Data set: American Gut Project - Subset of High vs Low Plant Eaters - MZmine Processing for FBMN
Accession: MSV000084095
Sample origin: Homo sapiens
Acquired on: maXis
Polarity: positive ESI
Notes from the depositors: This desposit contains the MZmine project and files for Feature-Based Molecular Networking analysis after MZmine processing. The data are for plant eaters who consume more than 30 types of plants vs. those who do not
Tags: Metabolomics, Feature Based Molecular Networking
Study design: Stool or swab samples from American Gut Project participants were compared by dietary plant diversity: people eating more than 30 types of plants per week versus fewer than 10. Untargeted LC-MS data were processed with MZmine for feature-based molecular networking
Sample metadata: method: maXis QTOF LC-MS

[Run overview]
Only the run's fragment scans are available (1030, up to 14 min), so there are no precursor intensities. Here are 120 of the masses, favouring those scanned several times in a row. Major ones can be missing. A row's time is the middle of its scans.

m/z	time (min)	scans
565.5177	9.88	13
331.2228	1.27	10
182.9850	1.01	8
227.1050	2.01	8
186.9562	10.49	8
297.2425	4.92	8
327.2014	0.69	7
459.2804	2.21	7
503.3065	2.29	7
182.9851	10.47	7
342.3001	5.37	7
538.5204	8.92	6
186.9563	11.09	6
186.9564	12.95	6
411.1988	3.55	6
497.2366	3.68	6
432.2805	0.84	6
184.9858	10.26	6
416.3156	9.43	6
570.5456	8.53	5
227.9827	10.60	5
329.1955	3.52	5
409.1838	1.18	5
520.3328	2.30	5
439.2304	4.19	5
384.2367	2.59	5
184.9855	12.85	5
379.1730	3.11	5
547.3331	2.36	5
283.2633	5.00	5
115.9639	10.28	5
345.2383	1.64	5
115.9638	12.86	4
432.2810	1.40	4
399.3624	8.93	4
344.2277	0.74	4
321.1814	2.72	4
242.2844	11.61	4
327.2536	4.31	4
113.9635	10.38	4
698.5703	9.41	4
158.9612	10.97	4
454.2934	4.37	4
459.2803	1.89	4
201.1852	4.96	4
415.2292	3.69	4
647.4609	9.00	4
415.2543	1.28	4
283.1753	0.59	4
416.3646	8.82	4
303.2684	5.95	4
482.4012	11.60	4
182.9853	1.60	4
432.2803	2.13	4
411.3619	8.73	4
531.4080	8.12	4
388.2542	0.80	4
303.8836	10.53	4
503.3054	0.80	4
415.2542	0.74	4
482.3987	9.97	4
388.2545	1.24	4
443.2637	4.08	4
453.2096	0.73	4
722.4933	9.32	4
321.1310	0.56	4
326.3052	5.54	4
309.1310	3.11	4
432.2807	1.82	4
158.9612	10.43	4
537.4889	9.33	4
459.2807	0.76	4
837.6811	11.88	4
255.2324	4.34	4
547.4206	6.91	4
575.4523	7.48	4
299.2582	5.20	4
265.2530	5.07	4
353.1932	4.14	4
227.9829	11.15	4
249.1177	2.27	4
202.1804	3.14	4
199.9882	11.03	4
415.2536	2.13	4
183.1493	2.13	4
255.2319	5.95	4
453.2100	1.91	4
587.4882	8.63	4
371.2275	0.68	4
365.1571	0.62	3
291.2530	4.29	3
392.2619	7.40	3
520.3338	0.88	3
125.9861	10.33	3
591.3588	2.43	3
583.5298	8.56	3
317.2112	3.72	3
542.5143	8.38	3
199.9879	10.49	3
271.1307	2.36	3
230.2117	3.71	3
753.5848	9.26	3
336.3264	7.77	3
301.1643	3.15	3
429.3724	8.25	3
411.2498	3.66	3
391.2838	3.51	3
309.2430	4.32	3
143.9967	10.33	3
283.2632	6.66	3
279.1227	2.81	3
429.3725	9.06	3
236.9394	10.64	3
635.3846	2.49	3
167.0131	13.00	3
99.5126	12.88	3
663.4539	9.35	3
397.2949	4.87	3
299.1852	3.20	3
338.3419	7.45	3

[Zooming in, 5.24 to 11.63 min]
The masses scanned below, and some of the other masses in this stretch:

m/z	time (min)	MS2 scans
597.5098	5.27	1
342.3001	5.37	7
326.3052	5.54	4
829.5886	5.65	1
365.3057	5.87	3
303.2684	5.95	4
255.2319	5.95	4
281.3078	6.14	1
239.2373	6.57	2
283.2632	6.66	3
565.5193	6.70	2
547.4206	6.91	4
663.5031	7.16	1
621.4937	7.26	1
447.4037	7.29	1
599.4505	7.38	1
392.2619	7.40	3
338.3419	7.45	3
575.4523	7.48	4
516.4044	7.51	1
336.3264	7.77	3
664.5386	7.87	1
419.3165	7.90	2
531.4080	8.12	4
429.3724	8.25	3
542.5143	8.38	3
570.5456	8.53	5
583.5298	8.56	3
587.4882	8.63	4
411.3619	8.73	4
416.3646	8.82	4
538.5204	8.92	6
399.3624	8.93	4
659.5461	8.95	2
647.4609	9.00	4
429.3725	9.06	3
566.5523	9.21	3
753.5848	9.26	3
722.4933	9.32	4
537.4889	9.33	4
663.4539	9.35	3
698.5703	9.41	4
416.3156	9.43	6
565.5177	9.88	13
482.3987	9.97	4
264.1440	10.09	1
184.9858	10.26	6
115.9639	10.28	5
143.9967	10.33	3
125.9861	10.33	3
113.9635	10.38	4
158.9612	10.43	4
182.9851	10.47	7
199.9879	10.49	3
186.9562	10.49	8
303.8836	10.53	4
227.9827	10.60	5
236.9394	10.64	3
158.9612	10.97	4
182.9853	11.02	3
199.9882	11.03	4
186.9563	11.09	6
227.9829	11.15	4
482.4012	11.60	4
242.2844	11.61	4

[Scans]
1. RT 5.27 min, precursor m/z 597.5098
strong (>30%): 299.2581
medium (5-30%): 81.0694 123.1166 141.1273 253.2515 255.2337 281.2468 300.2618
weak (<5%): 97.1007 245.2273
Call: The ion is C36H69O6+. (p = 1.00) Likely class: Fatty Acyls.

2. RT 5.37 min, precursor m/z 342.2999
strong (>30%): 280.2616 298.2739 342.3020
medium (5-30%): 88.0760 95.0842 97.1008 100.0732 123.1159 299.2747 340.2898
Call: The ion is C20H40NO3+. This scan alone may not settle the call. (p = 0.94)

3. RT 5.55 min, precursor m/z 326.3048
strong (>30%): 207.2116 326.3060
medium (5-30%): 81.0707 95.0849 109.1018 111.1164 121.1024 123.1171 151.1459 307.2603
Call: The ion is C20H40NO2+. (p = 1.00)

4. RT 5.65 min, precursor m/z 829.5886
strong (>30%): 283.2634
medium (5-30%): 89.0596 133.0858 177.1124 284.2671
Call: Tentative composition C42H85O15+. (p = 0.85)

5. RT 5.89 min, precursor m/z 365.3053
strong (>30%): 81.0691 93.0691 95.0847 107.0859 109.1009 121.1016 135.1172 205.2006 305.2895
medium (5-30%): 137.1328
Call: The ion is C23H41O3+. (p = 0.99)

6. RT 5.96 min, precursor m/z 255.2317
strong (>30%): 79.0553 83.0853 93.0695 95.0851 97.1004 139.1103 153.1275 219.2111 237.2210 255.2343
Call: The ion is C16H31O2+. (p = 1.00)

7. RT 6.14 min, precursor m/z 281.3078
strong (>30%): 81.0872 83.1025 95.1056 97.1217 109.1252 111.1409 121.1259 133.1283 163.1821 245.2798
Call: Formula: undetermined. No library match.

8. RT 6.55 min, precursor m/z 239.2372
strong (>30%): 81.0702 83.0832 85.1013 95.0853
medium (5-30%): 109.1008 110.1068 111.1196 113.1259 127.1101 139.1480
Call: The ion is C16H31O+. This ion alone may not settle the call. (p = 0.95)

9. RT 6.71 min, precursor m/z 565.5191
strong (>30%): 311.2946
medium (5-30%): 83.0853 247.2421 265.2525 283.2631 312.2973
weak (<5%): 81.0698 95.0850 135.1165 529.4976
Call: The ion is C36H69O4+. (p = 1.00)

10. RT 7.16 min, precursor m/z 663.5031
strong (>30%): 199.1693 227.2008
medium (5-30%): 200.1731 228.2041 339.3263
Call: The ion is C36H71O10+. This ion alone may not settle the call. (p = 0.90)

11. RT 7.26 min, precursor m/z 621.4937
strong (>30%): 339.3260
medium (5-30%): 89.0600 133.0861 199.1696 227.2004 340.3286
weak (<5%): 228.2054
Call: Likely formula C34H68O9 ([M+H]+, ion C34H69O9+). (p = 0.92).
Ranked candidates for C34H68O9 [M+H]+:
CCCCCCCCCCCCCCCCCCCC(=O)OCCOCCOCCOCCOCCOCCOCCO (in silico) (0.20)
other (0.80)

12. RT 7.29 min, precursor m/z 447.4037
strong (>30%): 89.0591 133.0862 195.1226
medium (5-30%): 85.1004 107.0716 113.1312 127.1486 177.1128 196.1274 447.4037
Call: Likely formula C26H54O5 ([M+H]+, ion C26H55O5+). (p = 0.94).
Ranked candidates for C26H54O5 [M+H]+:
2-[2-[2-(2-octadecoxyethoxy)ethoxy]ethoxy]ethanol, CCCCCCCCCCCCCCCCCCOCCOCCOCCOCCO (0.49)
other (0.51)

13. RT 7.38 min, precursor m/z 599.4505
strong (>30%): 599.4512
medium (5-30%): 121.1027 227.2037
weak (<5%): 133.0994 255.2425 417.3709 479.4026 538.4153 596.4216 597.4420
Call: Formula: undetermined. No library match.

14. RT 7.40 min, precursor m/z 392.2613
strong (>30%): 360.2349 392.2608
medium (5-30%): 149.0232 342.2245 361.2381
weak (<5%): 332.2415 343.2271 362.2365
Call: Losses from the precursor: CH4O to 360.2349. Tentative composition C23H38NO2S+. (p = 0.51)

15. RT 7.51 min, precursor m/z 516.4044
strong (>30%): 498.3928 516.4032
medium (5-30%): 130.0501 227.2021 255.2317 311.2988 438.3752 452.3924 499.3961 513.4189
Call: Losses from the precursor: H2O to 498.3928. Tentative composition C32H54NO4+. (p = 0.80)

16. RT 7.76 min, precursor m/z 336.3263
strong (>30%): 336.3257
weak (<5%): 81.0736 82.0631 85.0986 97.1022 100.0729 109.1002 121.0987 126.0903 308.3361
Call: Tentative composition C22H42NO+. This scan alone may not settle the call.

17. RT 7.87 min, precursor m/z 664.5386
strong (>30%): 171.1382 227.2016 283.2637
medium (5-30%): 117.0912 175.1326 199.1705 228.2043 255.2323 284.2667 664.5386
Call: The ion is C36H74NO9+.

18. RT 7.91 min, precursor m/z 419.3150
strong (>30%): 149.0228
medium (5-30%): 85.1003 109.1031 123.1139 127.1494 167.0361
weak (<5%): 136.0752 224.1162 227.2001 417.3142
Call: Likely formula C26H42O4 ([M+H]+, ion C26H43O4+). (p = 0.93). Likely class: Benzene and substituted derivatives.
Ranked candidates for C26H42O4 [M+H]+:
Diisononyl phthalate, CC(C)CCCCCCOC(=O)c1ccccc1C(=O)OCCCCCCC(C)C (0.26)
Octyl decyl phthalate, CCCCCCCCCCOC(=O)c1ccccc1C(=O)OCCCCCCCC (0.06)
Dinonyl phthalate, CCCCCCCCCOC(=O)c1ccccc1C(=O)OCCCCCCCCC (0.05)
other (0.63)

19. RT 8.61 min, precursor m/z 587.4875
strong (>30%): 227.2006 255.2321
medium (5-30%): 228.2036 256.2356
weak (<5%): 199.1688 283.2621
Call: Tentative composition C34H67O7+. (p = 0.90)

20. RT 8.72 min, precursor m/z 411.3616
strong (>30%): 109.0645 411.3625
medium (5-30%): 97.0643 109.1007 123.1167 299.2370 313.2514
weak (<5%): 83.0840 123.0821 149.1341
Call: Likely formula C29H46O ([M+H]+, ion C29H47O+). (p = 0.95). Likely class: Steroids and steroid derivatives.
Ranked candidates for C29H46O [M+H]+:
Stigmasta-4,22-dien-3-one, CCC(C=CC(C)C1CCC2C3CCC4=CC(=O)CCC4(C)C3CCC12C)C(C)C (0.21)
C=C(CCC(C)C1CCC2C3CCC4=CC(=O)CCC4(C)C3CCC12C)C(C)CC (0.03)
other (0.76)

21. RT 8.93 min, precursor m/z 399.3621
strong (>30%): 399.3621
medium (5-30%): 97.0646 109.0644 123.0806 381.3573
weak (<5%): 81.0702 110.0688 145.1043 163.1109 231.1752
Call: Likely formula C28H46O ([M+H]+, ion C28H47O+). (p = 0.94). Likely class: Steroids and steroid derivatives.
Ranked candidates for C28H46O [M+H]+:
campest-4-en-3-one, CC(C)C(C)CCC(C)C1CCC2C3CCC4=CC(=O)CCC4(C)C3CCC12C (0.48)
CCC(C)CCCC(C)C1CCC2C3CCC4=CC(=O)CCC4(C)C3CCC12C (0.10)
CCC(CCCC1CCC2C3CCC4=CC(=O)CCC4(C)C3CCC12C)C(C)C (0.04)
CC(C)CCCC(C)C1CCC2C3C(C)CC4=CC(=O)CCC4(C)C3CCC12C (0.04)
CC(C)CCCC(C)C1CCC2C3CC(C)C4=CC(=O)CCC4(C)C3CCC12C (0.04)
other (0.30)

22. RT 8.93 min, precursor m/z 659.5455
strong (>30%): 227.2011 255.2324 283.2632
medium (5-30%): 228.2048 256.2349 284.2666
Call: Tentative composition C38H75O8+. This ion alone may not settle the call. (p = 0.64)

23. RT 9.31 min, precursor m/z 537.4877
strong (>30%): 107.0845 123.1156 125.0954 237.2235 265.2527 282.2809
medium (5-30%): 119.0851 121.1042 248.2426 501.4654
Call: Losses from the precursor: 2 H2O to 501.4654. The ion is C34H65O4+.

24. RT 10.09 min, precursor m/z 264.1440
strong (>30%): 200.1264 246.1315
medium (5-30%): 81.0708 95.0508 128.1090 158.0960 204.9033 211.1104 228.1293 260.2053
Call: Formula: undetermined. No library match.

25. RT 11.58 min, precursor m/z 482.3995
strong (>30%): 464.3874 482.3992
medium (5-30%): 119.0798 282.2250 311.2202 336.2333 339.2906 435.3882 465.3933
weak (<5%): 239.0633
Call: Losses from the precursor: H2O to 464.3874. Ranked ion formulas (unconfirmed): C32H52NO2+ 0.79. The first would be C32H51NO2 as [M+H]+. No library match.

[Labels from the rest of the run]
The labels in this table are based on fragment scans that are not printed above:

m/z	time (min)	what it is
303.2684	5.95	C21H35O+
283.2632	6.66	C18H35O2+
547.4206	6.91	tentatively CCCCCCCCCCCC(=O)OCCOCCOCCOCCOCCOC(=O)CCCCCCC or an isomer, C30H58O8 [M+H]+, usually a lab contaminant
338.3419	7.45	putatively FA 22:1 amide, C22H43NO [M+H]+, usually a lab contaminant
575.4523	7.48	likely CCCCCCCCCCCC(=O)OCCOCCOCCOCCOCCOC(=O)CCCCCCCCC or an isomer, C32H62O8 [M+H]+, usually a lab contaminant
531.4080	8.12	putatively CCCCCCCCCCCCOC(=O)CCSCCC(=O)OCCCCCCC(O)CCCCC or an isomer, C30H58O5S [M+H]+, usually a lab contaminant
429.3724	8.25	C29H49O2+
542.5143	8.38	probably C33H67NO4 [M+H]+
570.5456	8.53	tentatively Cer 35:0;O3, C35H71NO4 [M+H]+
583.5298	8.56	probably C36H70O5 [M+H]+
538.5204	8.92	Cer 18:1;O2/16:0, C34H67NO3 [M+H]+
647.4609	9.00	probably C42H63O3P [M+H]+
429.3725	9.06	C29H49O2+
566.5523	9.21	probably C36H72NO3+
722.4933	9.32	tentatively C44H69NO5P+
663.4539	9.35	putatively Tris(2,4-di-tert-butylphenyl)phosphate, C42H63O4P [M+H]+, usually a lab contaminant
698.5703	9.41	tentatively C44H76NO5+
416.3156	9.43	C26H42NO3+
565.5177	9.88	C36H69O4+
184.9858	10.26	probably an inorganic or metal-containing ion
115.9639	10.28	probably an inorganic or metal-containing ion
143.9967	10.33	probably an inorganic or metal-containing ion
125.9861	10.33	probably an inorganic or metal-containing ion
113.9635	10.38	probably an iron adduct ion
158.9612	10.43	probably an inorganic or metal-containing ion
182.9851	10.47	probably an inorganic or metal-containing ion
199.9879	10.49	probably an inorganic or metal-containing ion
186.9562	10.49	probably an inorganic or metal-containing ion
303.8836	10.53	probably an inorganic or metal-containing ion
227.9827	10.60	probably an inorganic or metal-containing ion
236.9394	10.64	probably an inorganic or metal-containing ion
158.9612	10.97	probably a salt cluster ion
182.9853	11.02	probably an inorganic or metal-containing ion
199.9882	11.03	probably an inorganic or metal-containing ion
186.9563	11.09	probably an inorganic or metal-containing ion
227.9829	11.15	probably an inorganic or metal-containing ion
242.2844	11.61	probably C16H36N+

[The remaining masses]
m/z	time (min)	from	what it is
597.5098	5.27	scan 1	C36H69O6+
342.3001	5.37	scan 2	probably C20H40NO3+
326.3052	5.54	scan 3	C20H40NO2+
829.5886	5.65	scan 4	tentatively C42H85O15+
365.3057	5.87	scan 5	C23H41O3+
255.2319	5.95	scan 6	C16H31O2+
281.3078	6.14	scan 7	unknown
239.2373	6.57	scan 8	probably C16H31O+
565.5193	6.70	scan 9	C36H69O4+
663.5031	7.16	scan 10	probably C36H71O10+
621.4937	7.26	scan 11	probably C34H68O9 [M+H]+
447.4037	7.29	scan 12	probably C26H54O5 [M+H]+
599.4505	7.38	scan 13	unknown
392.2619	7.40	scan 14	tentatively C23H38NO2S+
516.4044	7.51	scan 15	tentatively C32H54NO4+
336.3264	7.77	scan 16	tentatively C22H42NO+
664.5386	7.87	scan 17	probably C36H74NO9+
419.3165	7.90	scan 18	probably C26H42O4 [M+H]+
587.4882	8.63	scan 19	tentatively C34H67O7+
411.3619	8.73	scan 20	probably C29H46O [M+H]+
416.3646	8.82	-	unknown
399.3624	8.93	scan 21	probably C28H46O [M+H]+
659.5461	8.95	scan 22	tentatively C38H75O8+
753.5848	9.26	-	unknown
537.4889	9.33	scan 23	probably C34H65O4+
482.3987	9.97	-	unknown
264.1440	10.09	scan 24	unknown
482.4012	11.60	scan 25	unknown